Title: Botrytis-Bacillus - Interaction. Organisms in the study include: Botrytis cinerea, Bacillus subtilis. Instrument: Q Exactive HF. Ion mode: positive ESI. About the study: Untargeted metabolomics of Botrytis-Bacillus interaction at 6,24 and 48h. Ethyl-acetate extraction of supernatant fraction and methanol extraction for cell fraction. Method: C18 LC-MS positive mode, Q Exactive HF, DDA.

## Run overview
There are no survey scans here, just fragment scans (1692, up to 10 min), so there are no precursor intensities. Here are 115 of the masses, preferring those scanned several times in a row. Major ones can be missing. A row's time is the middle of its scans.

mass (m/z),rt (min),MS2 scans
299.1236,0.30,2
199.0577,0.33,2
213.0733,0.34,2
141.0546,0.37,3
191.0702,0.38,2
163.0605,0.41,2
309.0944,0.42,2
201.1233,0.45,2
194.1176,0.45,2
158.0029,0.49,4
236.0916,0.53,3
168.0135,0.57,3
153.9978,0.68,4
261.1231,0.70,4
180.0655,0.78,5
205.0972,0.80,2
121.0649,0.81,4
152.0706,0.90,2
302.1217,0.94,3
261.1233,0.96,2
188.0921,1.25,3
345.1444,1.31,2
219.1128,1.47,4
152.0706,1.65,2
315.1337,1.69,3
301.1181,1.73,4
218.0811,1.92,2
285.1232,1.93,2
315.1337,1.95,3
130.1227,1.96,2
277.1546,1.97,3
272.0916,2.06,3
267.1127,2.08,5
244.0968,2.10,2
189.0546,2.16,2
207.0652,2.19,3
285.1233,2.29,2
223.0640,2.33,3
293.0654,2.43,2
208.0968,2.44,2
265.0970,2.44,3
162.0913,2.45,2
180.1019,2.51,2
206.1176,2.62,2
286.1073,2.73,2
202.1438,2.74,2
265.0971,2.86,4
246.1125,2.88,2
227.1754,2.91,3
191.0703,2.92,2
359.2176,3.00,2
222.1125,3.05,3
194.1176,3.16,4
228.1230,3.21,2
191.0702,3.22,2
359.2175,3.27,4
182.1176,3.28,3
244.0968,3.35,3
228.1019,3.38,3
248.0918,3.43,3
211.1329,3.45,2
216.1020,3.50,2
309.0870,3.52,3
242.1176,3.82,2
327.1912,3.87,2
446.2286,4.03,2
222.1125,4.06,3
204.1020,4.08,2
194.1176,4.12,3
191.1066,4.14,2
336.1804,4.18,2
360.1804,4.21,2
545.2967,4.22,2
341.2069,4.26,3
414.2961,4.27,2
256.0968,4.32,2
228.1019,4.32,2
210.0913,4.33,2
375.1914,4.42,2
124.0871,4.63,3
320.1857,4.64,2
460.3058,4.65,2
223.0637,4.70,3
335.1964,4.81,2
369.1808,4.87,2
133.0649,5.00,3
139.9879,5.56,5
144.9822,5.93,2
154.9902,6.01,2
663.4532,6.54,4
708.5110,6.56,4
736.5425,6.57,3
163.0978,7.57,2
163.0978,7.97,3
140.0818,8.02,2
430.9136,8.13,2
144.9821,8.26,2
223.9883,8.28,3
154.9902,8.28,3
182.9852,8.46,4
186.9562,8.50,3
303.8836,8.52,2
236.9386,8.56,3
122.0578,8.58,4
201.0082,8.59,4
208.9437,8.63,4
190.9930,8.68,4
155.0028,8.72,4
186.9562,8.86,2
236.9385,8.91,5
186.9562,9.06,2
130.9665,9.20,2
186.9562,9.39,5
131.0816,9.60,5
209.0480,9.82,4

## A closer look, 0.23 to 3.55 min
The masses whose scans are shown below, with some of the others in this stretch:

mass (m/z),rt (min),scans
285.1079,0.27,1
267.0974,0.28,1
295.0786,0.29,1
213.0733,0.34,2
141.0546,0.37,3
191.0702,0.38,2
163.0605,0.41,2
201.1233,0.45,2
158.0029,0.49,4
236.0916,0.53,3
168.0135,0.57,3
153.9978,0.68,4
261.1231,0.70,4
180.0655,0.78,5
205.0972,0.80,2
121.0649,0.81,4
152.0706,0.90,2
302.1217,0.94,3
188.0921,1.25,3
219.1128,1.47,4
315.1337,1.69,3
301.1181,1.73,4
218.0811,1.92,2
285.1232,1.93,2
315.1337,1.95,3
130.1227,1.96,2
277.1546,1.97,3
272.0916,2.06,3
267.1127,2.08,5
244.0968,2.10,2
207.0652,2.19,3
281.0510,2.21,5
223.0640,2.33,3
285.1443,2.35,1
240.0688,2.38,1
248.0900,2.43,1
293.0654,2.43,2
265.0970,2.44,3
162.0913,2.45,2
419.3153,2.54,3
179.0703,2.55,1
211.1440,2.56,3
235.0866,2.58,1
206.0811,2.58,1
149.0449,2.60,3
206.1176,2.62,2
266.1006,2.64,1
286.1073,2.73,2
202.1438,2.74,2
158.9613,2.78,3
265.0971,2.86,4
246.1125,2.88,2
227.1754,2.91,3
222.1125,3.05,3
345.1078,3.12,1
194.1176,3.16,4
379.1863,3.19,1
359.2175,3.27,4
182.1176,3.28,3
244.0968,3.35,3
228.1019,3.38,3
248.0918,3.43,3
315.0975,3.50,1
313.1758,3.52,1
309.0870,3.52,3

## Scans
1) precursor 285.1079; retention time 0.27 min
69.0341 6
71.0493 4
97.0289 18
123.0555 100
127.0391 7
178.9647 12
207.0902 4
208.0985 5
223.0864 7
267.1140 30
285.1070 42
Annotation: The ion is C12H17N2O6+. Another ion of the same compound would help confirm this. Confidence 0.95.
Peak formulas, by exact mass: m/z 69.0341 C4H5O+; m/z 71.0493 C4H7O+; m/z 97.0289 C5H5O2+ (C7H12N2O4 lost); m/z 123.0555 C6H7N2O+ (C6H10O5 lost); m/z 127.0391 C6H7O3+ (C6H10N2O3 lost); m/z 285.1070 precursor

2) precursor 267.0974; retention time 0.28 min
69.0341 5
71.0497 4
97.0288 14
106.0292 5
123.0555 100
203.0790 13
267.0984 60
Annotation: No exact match. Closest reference: Nicotinamide riboside, NC(=O)c1ccc[n+](C2OC(CO)C(O)C2O)c1 ([M]+ 255.0975), shifted by +12.0000 (+C). Ion formula C12H15N2O5+. The formula is firmer than the structure.
Peak formulas, by exact mass: m/z 69.0341 C4H5O+ (C8H10N2O4 lost); m/z 97.0288 C5H5O2+ (C7H10N2O3 lost); m/z 106.0292 C6H4NO+ (C6H11NO4 lost); m/z 123.0555 C6H7N2O+ (C6H8O4 lost); m/z 267.0984 precursor

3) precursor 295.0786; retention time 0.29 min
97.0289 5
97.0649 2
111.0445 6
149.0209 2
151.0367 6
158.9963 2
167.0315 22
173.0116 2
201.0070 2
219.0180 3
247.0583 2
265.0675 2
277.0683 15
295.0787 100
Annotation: Ion C12H16NaO7+, likely [M+Na]+ of C12H16O7; structure open. Confidence 0.93.
Peak formulas, by exact mass: m/z 97.0289 C5H5O2+ (C7H11NaO5 lost); m/z 97.0649 C6H9O+ (C6H7NaO6 lost); m/z 111.0445 C6H7O2+ (C6H9NaO5 lost); m/z 149.0209 C6H6NaO3+ (C6H10O4 lost); m/z 151.0367 C6H8NaO3+ (C6H8O4 lost); m/z 167.0315 C6H8NaO4+ (C6H8O3 lost); m/z 247.0583 C11H12NaO5+ (CH4O2 lost); m/z 277.0683 C12H14NaO6+ (H2O lost); m/z 295.0787 precursor

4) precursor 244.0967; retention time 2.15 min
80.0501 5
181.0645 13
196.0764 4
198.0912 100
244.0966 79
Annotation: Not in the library, but it fragments like 3-phenyl-2-pyrrolylpropanoic acid (O=C(O)C(Cc1ccccc1)n1cccc1) offset by +27.9949 = +CO. That gives C14H13NO3 ([M+H]+). Treat the relationship as a lead only.
Peak formulas, by exact mass: m/z 80.0501 C5H6N+ (C9H8O3 lost); m/z 181.0645 C13H9O+ (CH5NO2 lost); m/z 196.0764 C13H10NO+ (CH4O2 lost); m/z 198.0912 C13H12NO+ (CH2O2 lost); m/z 244.0966 precursor

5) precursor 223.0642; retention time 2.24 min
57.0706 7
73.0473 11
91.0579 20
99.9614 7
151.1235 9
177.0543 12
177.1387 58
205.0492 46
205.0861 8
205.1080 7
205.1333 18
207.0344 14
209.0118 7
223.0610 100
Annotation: Likely siloxane background ion. This scan alone may not settle the call. Confidence 0.93.

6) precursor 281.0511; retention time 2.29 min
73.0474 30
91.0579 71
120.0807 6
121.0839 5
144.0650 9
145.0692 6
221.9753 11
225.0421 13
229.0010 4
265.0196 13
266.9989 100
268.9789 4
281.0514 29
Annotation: Likely siloxane background ion. Confidence 0.95.

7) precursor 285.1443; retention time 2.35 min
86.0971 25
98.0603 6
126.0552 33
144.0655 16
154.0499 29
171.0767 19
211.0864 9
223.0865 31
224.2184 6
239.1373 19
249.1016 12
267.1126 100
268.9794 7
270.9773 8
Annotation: Best ion formula, uncertain: C13H21N2O5+.

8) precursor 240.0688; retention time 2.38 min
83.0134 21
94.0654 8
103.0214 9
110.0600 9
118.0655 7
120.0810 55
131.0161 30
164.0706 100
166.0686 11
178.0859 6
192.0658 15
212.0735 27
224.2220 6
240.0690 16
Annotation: Best ion formula, uncertain: C11H14NO3S+. Confidence 0.58.
Candidates for C11H13NO3S [M+H]+, with the chance of each: 0.10 CSCCC1C(=O)OCc2ccc(C=O)n21; 0.90 something else
Peak formulas, by exact mass: m/z 83.0134 C4H3O2+ (C7H11NOS lost); m/z 94.0654 C6H8N+ (C5H6O3S lost); m/z 103.0214 C4H7OS+ (C7H7NO2 lost); m/z 110.0600 C6H8NO+ (C5H6O2S lost); m/z 118.0655 C8H8N+ (C3H6O3S lost); m/z 120.0810 C8H10N+ (C3H4O3S lost); m/z 131.0161 C5H7O2S+ (C6H7NO lost); m/z 164.0706 C9H10NO2+ (C2H4OS lost); m/z 166.0686 C9H12NS+ (C2H2O3 lost); m/z 178.0859 C10H12NO2+ (CH2OS lost); m/z 192.0658 C10H10NO3+ (CH4S lost); m/z 212.0735 C10H14NO2S+ (CO lost); m/z 240.0690 precursor

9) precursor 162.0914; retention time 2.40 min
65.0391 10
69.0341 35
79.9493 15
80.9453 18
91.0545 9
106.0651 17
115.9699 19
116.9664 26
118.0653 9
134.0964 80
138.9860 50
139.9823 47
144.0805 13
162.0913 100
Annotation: The ion is C10H12NO+.

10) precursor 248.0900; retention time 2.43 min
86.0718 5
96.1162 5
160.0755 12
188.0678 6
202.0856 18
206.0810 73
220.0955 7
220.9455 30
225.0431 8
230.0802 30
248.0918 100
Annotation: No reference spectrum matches. No confident formula. Losses from the precursor: H2O to 230.0802, C2H2O to 206.0810, CH2O2 to 202.0856. Small ions: 86.0718 C3H8N3+.

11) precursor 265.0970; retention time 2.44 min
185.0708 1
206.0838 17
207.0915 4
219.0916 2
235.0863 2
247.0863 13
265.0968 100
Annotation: Likely Perlolyrine, OCc1ccc(-c2nccc3c2[nH]c2ccccc23)o1 (C16H12N2O2, [M+H]+). Confidence 0.74.
Candidates for C16H12N2O2 [M+H]+, with the chance of each: 0.74 Perlolyrine, OCc1ccc(-c2nccc3c2[nH]c2ccccc23)o1; 0.26 something else
Peak formulas, by exact mass: m/z 185.0708 C11H9N2O+ (C5H4O lost); m/z 206.0838 C14H10N2+•; m/z 207.0915 C14H11N2+ (C2H2O2 lost); m/z 219.0916 C15H11N2+ (CH2O2 lost); m/z 235.0863 C15H11N2O+ (CH2O lost); m/z 247.0863 C16H11N2O+ (H2O lost); m/z 265.0968 precursor

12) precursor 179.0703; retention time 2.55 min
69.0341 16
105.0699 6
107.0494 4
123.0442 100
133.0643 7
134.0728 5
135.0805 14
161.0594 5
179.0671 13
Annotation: Ion C10H11O3+, likely [M+H]+ of C10H10O3; structure open. Confidence 0.72.
Peak formulas, by exact mass: m/z 69.0341 C4H5O+ (C6H6O2 lost); m/z 105.0699 C8H9+ (C2H2O3 lost); m/z 107.0494 C7H7O+ (C3H4O2 lost); m/z 123.0442 C7H7O2+ (C3H4O lost); m/z 133.0643 C9H9O+ (CH2O2 lost); m/z 135.0805 C9H11O+ (CO2 lost); m/z 161.0594 C10H9O2+ (H2O lost)

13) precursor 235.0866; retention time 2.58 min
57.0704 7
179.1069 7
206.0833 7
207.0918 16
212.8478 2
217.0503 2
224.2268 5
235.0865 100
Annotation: The ion is C15H11N2O+.

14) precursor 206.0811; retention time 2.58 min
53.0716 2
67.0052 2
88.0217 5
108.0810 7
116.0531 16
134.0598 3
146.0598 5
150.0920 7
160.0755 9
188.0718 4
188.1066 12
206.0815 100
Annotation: Best ion formula, uncertain: C11H12NO3+. Confidence 0.66.
Peak formulas, by exact mass: m/z 67.0052 C3HNO+•; m/z 108.0810 C7H10N+ (C4H2O3 lost); m/z 134.0598 C8H8NO+ (C3H4O2 lost); m/z 146.0598 C9H8NO+ (C2H4O2 lost); m/z 150.0920 C9H12NO+ (C2O2 lost); m/z 160.0755 C10H10NO+ (CH2O2 lost); m/z 188.0718 C11H10NO2+ (H2O lost); m/z 206.0815 precursor

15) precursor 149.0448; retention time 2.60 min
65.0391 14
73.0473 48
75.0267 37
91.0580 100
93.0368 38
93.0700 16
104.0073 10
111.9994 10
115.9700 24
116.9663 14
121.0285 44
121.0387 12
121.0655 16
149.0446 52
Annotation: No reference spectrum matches. No confident formula.

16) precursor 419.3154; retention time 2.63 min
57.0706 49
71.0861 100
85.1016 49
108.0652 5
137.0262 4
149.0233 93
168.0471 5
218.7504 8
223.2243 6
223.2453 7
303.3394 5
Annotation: Ion C26H43O4+, likely [M+H]+ of C26H42O4; structure open. Confidence 0.97. Class: Benzene and substituted derivatives.
Peak formulas, by exact mass: m/z 57.0706 C4H9+; m/z 71.0861 C5H11+; m/z 85.1016 C6H13+; m/z 149.0233 C8H5O3+

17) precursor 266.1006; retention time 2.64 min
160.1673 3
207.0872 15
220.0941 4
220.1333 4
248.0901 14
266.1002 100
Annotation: Best ion formula, uncertain: C11H17NNaO5+. Confidence 0.61.
Peak formulas, by exact mass: m/z 220.0941 C10H15NNaO3+ (CH2O2 lost); m/z 248.0901 C11H15NNaO4+ (H2O lost); m/z 266.1002 precursor

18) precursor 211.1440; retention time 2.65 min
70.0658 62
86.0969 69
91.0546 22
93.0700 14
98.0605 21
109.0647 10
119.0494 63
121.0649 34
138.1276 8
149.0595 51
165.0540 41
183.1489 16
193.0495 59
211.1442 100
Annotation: Ion C11H19N2O2+, likely [M+H]+ of C11H18N2O2; structure open. Confidence 0.89. Class: Carboxylic acids and derivatives.
Candidates for C11H18N2O2 [M+H]+, with the chance of each: 0.25 Cyclo(proline-leucine), CC(C)CC1NC(=O)C2CCCN2C1=O; 0.75 something else
Peak formulas, by exact mass: m/z 70.0658 C4H8N+ (C7H11NO2 lost); m/z 86.0969 C5H12N+ (C6H7NO2 lost); m/z 91.0546 C7H7+ (C4H12N2O2 lost); m/z 93.0700 C7H9+ (C4H10N2O2 lost); m/z 98.0605 C5H8NO+ (C6H11NO lost); m/z 109.0647 C7H9O+ (C4H10N2O lost); m/z 119.0494 C8H7O+; m/z 121.0649 C8H9O+ (C3H10N2O lost); m/z 138.1276 C9H16N+ (C2H3NO2 lost); m/z 183.1489 C10H19N2O+ (CO lost); m/z 211.1442 precursor

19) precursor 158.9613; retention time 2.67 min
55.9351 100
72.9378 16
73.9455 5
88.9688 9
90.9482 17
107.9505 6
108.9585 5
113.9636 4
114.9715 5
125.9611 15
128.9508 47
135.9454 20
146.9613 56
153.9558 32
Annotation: Likely salt cluster ion. Confidence 0.80.

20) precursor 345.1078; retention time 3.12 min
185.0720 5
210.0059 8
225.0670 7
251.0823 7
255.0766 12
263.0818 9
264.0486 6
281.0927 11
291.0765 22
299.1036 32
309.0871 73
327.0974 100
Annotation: Ion C17H17N2O6+, likely [M+H]+ of C17H16N2O6; structure open. Confidence 0.80.
Candidates for C17H16N2O6 [M+H]+, with the chance of each: 0.11 O=C(O)c1cc2c([nH]c3ccccc32)c(C(=O)CC(O)C(O)CO)n1 (in silico); 0.03 O=Cc1cc2c([nH]c3ccccc32)c(C(=O)C(O)C(O)C(O)CO)n1 (in silico); 0.86 something else
Peak formulas, by exact mass: m/z 185.0720 C11H9N2O+ (C6H8O5 lost); m/z 225.0670 C13H9N2O2+ (C4H8O4 lost); m/z 251.0823 C15H11N2O2+ (C2H6O4 lost); m/z 255.0766 C14H11N2O3+ (C3H6O3 lost); m/z 263.0818 C16H11N2O2+; m/z 281.0927 C16H13N2O3+ (CH2O2 + H2O lost); m/z 291.0765 C17H11N2O3+ (3 H2O lost); m/z 299.1036 C16H15N2O4+ (CH2O2 lost); m/z 309.0871 C17H13N2O4+ (2 H2O lost); m/z 327.0974 C17H15N2O5+ (H2O lost)

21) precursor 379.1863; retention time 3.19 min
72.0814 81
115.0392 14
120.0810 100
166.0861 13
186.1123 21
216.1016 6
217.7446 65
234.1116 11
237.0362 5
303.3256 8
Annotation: Ion C19H27N2O6+, likely [M+H]+ of C19H26N2O6; structure open. Confidence 0.97. Class: Carboxylic acids and derivatives.
Candidates for C19H26N2O6 [M+H]+, with the chance of each: 0.12 CC(C)C(NC(=O)C(Cc1ccccc1)NC(=O)CCCC(=O)O)C(=O)O (in silico); 0.88 something else
Peak formulas, by exact mass: m/z 72.0814 C4H10N+; m/z 115.0392 C5H7O3+; m/z 120.0810 C8H10N+; m/z 166.0861 C9H12NO2+; m/z 186.1123 C9H16NO3+ (C10H11NO3 lost); m/z 216.1016 C13H14NO2+ (C6H13NO4 lost)

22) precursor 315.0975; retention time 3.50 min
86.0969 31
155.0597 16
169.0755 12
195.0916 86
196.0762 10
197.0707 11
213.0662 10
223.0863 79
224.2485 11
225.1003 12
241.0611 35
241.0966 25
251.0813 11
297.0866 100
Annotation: Ion C16H15N2O5+, likely [M+H]+ of C16H14N2O5; structure open. Confidence 0.98.
Peak formulas, by exact mass: m/z 155.0597 C10H7N2+ (C6H8O5 lost); m/z 169.0755 C11H9N2+ (C5H6O5 lost); m/z 195.0916 C13H11N2+ (C3H4O5 lost); m/z 196.0762 C13H10NO+ (C3H5NO4 lost); m/z 197.0707 C12H9N2O+ (C4H6O4 lost); m/z 213.0662 C12H9N2O2+ (C4H6O3 lost); m/z 223.0863 C14H11N2O+ (C2H4O4 lost); m/z 241.0611 C13H9N2O3+ (C3H6O2 lost); m/z 241.0966 C14H13N2O2+ (C2H2O3 lost); m/z 251.0813 C15H11N2O2+ (CH2O2 + H2O lost); m/z 297.0866 C16H13N2O4+ (H2O lost)

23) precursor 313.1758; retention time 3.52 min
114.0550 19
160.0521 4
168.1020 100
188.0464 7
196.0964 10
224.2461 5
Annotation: Ion C15H25N2O5+, likely [M+H]+ of C15H24N2O5; structure open. Confidence 0.77. Class: Carboxylic acids and derivatives.
Peak formulas, by exact mass: m/z 114.0550 C5H8NO2+ (C10H17NO3 lost); m/z 168.1020 C9H14NO2+ (C6H11NO3 lost); m/z 196.0964 C10H14NO3+ (C5H11NO2 lost)

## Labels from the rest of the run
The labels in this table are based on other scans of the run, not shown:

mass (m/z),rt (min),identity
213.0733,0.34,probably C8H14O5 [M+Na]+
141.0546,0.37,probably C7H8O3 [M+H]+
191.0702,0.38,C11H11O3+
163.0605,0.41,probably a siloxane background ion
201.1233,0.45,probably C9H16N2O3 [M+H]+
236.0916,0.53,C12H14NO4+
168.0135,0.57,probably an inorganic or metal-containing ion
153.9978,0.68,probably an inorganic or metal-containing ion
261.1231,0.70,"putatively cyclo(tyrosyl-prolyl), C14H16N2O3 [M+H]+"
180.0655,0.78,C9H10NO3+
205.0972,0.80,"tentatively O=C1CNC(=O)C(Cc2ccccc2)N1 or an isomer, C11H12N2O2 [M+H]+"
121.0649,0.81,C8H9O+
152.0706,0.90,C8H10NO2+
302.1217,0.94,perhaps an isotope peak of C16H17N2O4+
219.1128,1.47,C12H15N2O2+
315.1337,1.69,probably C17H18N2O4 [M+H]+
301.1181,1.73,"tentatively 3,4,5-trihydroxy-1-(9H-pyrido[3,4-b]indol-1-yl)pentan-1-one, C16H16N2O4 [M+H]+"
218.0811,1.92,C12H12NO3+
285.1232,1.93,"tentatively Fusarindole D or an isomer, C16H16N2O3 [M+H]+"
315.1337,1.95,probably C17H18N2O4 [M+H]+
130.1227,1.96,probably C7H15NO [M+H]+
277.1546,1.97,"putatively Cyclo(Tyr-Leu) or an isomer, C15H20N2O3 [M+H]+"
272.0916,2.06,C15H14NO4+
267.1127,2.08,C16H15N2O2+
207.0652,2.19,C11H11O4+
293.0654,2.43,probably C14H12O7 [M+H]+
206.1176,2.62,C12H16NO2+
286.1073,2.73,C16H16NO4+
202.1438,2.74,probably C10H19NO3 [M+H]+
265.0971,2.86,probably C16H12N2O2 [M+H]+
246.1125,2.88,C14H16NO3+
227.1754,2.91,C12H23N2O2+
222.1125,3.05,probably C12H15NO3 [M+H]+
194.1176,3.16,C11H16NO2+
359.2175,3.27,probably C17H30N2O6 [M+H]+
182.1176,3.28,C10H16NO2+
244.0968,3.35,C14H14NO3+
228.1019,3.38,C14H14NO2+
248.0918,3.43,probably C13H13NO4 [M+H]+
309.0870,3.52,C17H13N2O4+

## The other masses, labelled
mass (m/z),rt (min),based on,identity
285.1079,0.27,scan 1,probably C12H17N2O6+
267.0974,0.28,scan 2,C12H15N2O5+
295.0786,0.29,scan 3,probably C12H16O7 [M+Na]+
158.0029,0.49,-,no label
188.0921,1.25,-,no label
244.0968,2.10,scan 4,probably C14H13NO3 [M+H]+
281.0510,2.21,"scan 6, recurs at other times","probably a siloxane background ion (perhaps background, or a peak's tail)"
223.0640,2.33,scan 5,probably a siloxane background ion
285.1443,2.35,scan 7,tentatively C13H21N2O5+
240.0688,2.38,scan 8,tentatively C11H14NO3S+
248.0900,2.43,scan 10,no label
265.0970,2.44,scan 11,"likely Perlolyrine, C16H12N2O2 [M+H]+"
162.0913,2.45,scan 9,probably C10H12NO+
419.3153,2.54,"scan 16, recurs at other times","probably C26H42O4 [M+H]+ (perhaps background, or a peak's tail)"
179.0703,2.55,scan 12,probably C10H10O3 [M+H]+
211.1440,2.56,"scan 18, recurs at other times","probably C11H18N2O2 [M+H]+ (perhaps background, or a peak's tail)"
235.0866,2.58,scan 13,probably C15H11N2O+
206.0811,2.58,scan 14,tentatively C11H12NO3+
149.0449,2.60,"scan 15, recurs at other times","no label (perhaps background, or a peak's tail)"
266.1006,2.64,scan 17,tentatively C11H17NNaO5+
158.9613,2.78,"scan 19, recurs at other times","probably a salt cluster ion (perhaps background, or a peak's tail)"
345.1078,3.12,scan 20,probably C17H16N2O6 [M+H]+
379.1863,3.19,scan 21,probably C19H26N2O6 [M+H]+
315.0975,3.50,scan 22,probably C16H14N2O5 [M+H]+
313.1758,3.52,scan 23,probably C15H24N2O5 [M+H]+